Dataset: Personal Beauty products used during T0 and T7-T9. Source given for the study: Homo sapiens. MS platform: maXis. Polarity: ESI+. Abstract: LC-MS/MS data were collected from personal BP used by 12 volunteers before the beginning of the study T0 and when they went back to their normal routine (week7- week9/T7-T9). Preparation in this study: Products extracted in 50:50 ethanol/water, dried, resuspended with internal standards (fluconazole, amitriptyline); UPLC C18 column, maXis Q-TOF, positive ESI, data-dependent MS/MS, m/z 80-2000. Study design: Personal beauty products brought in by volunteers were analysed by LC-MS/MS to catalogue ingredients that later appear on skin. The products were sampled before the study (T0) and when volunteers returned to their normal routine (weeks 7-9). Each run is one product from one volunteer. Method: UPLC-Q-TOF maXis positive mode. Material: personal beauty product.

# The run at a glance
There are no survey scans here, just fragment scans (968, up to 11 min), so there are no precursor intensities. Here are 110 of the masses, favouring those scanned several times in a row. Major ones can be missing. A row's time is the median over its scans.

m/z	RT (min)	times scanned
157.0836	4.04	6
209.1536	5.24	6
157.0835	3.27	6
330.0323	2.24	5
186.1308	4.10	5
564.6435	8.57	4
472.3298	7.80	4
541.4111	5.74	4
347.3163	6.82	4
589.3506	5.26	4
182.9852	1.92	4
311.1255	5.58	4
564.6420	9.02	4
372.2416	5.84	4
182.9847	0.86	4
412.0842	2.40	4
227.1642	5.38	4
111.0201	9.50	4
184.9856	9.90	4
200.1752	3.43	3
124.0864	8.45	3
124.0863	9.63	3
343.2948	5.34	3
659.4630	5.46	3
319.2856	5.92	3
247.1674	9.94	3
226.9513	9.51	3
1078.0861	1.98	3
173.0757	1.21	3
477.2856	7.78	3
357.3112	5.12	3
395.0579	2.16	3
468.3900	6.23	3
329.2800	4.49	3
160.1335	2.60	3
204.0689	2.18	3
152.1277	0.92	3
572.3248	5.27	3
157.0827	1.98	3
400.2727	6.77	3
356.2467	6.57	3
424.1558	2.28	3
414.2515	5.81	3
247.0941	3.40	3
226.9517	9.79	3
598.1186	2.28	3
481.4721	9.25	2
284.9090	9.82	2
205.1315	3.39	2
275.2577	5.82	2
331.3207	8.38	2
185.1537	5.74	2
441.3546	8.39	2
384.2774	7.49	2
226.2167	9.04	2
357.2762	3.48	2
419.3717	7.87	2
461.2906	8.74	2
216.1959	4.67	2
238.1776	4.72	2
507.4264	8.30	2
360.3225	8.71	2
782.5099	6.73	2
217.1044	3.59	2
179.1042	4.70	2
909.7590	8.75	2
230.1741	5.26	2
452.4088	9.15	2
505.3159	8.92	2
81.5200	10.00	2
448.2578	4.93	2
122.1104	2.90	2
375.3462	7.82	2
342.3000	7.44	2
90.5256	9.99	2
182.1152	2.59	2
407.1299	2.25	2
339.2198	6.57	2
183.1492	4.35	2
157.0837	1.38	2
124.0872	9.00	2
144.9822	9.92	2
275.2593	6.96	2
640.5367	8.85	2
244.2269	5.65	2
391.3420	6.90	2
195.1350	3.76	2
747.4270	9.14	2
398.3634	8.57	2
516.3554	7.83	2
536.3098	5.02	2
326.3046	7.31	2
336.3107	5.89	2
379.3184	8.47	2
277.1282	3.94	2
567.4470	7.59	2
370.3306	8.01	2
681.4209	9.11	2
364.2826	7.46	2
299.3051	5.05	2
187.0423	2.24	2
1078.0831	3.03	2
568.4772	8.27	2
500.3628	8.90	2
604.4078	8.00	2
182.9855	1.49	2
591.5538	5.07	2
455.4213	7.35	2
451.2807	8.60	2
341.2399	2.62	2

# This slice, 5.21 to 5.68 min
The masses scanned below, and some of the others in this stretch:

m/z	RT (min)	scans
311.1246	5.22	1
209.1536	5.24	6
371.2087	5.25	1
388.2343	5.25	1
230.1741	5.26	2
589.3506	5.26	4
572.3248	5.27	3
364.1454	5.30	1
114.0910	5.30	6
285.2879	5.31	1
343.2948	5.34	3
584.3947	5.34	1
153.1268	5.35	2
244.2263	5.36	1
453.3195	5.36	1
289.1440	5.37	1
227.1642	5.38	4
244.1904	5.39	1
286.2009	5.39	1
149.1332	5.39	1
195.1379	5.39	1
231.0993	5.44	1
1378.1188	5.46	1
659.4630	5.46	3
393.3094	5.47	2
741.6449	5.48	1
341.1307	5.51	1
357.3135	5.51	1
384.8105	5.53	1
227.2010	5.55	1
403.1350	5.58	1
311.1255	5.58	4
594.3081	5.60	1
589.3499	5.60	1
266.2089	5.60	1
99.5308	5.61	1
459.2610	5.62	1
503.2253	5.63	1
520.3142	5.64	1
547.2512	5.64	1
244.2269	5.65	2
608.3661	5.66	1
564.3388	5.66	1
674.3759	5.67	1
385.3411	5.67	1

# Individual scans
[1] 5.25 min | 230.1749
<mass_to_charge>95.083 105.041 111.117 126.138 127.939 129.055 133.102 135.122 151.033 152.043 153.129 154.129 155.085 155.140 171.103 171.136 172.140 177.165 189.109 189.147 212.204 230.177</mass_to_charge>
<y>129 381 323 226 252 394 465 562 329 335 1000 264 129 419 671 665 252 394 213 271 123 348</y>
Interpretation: Ion formula probably C12H24NO3+. Some main peaks are unassigned, so the spectrum may be mixed.

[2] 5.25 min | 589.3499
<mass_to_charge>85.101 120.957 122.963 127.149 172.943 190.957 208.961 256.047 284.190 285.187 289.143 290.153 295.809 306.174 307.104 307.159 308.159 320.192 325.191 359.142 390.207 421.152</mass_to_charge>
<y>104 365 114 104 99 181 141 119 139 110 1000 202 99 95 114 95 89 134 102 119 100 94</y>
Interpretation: By mass alone: 127.149 C9H19+, 85.101 C6H13+.

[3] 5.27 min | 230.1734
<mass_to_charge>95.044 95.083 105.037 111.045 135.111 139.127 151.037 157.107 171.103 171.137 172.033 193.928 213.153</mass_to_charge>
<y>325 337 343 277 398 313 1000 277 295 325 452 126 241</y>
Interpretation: Ion formula probably C12H24NO3+. A better scan would help confirm this. Some main peaks are unassigned, so the spectrum may be mixed.

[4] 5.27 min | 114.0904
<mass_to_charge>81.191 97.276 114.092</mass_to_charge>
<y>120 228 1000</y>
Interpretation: The ion is C6H12NO+. A better scan would help confirm this.

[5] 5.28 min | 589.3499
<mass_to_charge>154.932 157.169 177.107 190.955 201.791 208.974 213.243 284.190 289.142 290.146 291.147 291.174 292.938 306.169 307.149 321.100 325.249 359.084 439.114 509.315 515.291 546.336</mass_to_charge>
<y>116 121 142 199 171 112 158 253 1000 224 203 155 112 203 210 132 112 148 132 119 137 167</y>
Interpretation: By mass alone: 157.169 C9H21N2+.

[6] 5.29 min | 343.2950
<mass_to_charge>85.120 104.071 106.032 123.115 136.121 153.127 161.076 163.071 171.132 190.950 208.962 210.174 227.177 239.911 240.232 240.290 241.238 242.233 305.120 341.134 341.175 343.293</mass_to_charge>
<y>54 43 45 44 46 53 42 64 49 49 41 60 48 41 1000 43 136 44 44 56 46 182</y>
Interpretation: Ion formula probably C19H39N2O3+.
Peak formulas, by exact mass:
343.293 precursor
240.232 C15H30NO+
227.177 C12H23N2O2+
153.127 C10H17O+
123.115 C9H15+
104.071 C4H10NO2+

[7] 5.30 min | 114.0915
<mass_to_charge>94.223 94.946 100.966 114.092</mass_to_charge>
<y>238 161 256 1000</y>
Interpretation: Ion formula probably C6H12NO+. A better scan would help confirm this.

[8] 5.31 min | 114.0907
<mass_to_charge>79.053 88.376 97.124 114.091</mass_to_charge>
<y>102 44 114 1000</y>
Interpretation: The ion is C6H12NO+. A better scan would help confirm this.

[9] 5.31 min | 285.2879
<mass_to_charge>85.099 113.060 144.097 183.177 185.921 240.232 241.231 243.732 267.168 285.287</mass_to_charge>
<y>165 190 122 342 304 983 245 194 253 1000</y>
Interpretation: Ion formula probably C17H37N2O+. A better scan would help confirm this.

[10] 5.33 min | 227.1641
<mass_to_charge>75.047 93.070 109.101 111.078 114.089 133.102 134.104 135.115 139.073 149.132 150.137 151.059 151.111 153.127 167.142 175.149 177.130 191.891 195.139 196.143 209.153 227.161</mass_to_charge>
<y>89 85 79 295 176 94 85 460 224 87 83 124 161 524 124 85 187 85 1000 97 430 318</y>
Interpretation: Tentatively Methyl dihydrojasmonate, CCCCCC1C(=O)CCC1CC(=O)OC (C13H22O3, [M+H]+). A better scan would help confirm this.
Chance of each structure for C13H22O3 [M+H]+:
0.52 Methyl dihydrojasmonate, CCCCCC1C(=O)CCC1CC(=O)OC
0.07 methyl 2-[2-(3-methylbutyl)-3-oxocyclopentyl]acetate, COC(=O)CC1CCC(=O)C1CCC(C)C
0.04 methyl 2-hexyl-3-oxocyclopentane-1-carboxylate, CCCCCCC1C(=O)CCC1C(=O)OC
0.37 none of these
Peak formulas, by exact mass:
209.153 C13H21O2+ (H2O lost)
195.139 C12H19O2+ (CH4O lost)
167.142 C11H19O+ (C2H4O2 lost)
153.127 C10H17O+ (C3H6O2 lost)
151.111 C10H15O+ (C3H8O2 lost)
149.132 C11H17+ (C2H6O3 lost)
133.102 C10H13+
109.101 C8H13+
93.070 C7H9+

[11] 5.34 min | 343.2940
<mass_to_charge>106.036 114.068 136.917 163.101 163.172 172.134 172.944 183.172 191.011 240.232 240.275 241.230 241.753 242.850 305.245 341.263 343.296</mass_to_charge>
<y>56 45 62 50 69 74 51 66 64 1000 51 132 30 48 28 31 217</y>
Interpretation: The ion is C19H39N2O3+. A better scan would help confirm this.
Peak formulas, by exact mass:
343.296 precursor
240.232 C15H30NO+
172.134 C9H18NO2+

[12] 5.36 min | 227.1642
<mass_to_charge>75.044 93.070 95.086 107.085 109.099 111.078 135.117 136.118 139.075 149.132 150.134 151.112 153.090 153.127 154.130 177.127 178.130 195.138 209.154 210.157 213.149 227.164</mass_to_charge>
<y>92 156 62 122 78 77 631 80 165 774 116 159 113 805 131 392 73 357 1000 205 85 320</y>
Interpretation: The ion is C13H23O3+.
Peak formulas, by exact mass:
227.164 precursor
213.149 C12H21O3+ (CH2 lost)
209.154 C13H21O2+ (H2O lost)
195.138 C12H19O2+ (CH4O lost)
177.127 C12H17O+
153.127 C10H17O+ (C3H6O2 lost)
153.090 C9H13O2+ (C4H10O lost)
151.112 C10H15O+ (C3H8O2 lost)
149.132 C11H17+ (C2H6O3 lost)
139.075 C8H11O2+ (C5H12O lost)
135.117 C10H15+ (C3H8O3 lost)
107.085 C8H11+
95.086 C7H11+
93.070 C7H9+
75.044 C3H7O2+

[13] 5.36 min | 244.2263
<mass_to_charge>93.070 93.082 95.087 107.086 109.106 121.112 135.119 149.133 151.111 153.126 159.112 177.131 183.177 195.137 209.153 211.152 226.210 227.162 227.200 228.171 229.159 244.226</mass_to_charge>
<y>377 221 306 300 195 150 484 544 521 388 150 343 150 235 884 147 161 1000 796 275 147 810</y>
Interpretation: Ion formula probably C14H30NO2+. Some main peaks are unassigned, so the spectrum may be mixed.

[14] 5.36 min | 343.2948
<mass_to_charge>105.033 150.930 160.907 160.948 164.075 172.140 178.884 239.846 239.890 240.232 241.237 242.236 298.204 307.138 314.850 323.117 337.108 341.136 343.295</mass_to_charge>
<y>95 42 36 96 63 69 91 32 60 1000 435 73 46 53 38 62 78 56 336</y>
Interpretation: Ion formula probably C19H39N2O3+.
Peak formulas, by exact mass:
343.295 precursor
240.232 C15H30NO+
105.033 C7H5O+

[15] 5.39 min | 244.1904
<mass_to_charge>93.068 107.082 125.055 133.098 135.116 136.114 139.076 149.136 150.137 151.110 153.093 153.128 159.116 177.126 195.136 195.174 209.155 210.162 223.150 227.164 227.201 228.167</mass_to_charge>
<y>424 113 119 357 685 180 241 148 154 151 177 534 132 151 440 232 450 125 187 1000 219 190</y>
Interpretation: Elutes with scan 10, and the two masses fit one molecule, C13H22O3, as [M+H]+ there and [M+NH4]+ here. The ion is then C13H26NO3+.
Peak formulas, by exact mass:
227.164 C13H23O3+ (NH3 lost)
209.155 C13H21O2+ (H2O + NH3 lost)
195.136 C12H19O2+
177.126 C12H17O+
159.116 C12H15+
153.128 C10H17O+ (C3H9NO2 lost)
135.116 C10H15+

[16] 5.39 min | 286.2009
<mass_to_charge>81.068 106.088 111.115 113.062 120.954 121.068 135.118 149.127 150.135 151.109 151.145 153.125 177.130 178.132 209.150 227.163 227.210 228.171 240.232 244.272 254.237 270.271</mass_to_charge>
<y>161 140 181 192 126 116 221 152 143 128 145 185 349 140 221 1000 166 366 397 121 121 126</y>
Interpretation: Ion formula probably C15H28NO4+. Some main peaks are unassigned, so the spectrum may be mixed.

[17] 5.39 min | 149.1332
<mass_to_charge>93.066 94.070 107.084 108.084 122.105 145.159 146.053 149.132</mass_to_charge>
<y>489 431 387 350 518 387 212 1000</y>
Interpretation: Ion formula probably C11H17+. A better scan would help confirm this. Some main peaks are unassigned, so the spectrum may be mixed.

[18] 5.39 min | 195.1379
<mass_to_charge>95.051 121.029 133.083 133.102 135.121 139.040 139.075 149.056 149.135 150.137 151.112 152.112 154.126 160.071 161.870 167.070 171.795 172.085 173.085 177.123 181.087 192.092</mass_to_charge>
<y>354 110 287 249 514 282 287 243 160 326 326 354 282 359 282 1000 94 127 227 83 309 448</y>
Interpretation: Ion formula probably C12H19O2+. Possibly formed in the source. Some main peaks are unassigned, so the spectrum may be mixed.

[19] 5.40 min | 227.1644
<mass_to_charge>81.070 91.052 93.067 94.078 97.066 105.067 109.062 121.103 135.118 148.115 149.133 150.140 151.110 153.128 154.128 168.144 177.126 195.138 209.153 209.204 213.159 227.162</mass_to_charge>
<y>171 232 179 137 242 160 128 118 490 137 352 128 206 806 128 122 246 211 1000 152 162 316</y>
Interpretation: [M+H]+ of C13H22O3; a weak lead is Methyl dihydrojasmonate, CCCCCC1C(=O)CCC1CC(=O)OC or something close to it.
Peak formulas, by exact mass:
227.162 precursor
209.153 C13H21O2+ (H2O lost)
195.138 C12H19O2+ (CH4O lost)
177.126 C12H17O+
153.128 C10H17O+ (C3H6O2 lost)
151.110 C10H15O+ (C3H8O2 lost)
149.133 C11H17+ (C2H6O3 lost)
135.118 C10H15+ (C3H8O3 lost)
81.070 C6H9+

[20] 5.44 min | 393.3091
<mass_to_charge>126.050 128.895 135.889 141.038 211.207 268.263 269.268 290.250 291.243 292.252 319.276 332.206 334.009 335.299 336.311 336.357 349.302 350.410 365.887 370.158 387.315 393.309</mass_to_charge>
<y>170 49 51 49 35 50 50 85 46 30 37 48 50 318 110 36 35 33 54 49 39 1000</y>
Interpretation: Ion formula probably C21H42N2NaO3+. Another ion of the same compound would help confirm this.

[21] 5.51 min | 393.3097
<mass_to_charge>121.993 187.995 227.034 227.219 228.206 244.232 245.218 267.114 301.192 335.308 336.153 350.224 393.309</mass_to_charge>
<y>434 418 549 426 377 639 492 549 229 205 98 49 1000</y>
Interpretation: Ion formula probably C21H42N2NaO3+. Another ion of the same compound would help confirm this. Some main peaks are unassigned, so the spectrum may be mixed.

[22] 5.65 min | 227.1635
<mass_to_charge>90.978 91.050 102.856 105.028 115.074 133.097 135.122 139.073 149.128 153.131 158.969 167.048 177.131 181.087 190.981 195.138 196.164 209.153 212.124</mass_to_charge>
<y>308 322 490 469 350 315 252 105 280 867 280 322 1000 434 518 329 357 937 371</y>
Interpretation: C13H23O3+; most likely C13H22O3 as [M+H]+. No structure assigned. Some main peaks are unassigned, so the spectrum may be mixed.

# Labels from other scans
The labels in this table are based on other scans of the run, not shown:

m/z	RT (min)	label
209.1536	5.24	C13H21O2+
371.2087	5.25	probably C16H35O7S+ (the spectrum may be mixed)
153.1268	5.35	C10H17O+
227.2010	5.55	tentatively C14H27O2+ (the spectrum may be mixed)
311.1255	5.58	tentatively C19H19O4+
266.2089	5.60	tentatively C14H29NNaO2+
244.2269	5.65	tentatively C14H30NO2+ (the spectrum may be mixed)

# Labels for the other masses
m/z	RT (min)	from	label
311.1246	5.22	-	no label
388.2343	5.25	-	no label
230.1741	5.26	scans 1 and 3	tentatively C12H24NO3+ (the spectrum may be mixed)
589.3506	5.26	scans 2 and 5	no label
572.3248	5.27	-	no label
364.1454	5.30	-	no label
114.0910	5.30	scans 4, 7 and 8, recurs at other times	probably C6H12NO+ (perhaps background, or a peak's tail)
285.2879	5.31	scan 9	tentatively C17H37N2O+
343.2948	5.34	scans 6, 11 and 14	tentatively C19H39N2O3+
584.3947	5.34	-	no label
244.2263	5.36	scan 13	tentatively C14H30NO2+ (the spectrum may be mixed)
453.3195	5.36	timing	probably [2M+H]+ of the molecule that gives 227.1642 (tentatively Methyl dihydrojasmonate)
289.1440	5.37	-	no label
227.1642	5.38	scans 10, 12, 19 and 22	tentatively Methyl dihydrojasmonate, C13H22O3 [M+H]+
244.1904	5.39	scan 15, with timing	probably [M+NH4]+ of the molecule that gives 227.1642 (tentatively Methyl dihydrojasmonate)
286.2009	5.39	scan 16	tentatively C15H28NO4+ (the spectrum may be mixed)
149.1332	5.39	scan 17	tentatively C11H17+ (the spectrum may be mixed)
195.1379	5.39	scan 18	tentatively C12H19O2+ (the spectrum may be mixed)
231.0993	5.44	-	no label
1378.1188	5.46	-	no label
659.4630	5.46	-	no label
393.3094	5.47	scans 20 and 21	tentatively C21H42N2NaO3+
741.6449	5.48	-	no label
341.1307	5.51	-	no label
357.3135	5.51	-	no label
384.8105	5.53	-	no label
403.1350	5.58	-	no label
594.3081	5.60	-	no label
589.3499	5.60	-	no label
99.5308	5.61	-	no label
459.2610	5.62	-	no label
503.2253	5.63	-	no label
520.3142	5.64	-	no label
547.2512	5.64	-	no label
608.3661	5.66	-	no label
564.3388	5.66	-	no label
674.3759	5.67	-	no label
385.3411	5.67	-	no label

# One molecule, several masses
- At 5.38 min, 3 masses probably come from one molecule, tentatively Methyl dihydrojasmonate (C13H22O3): 227.1642 [M+H]+, 244.1904 [M+NH4]+ and 453.3195 [2M+H]+.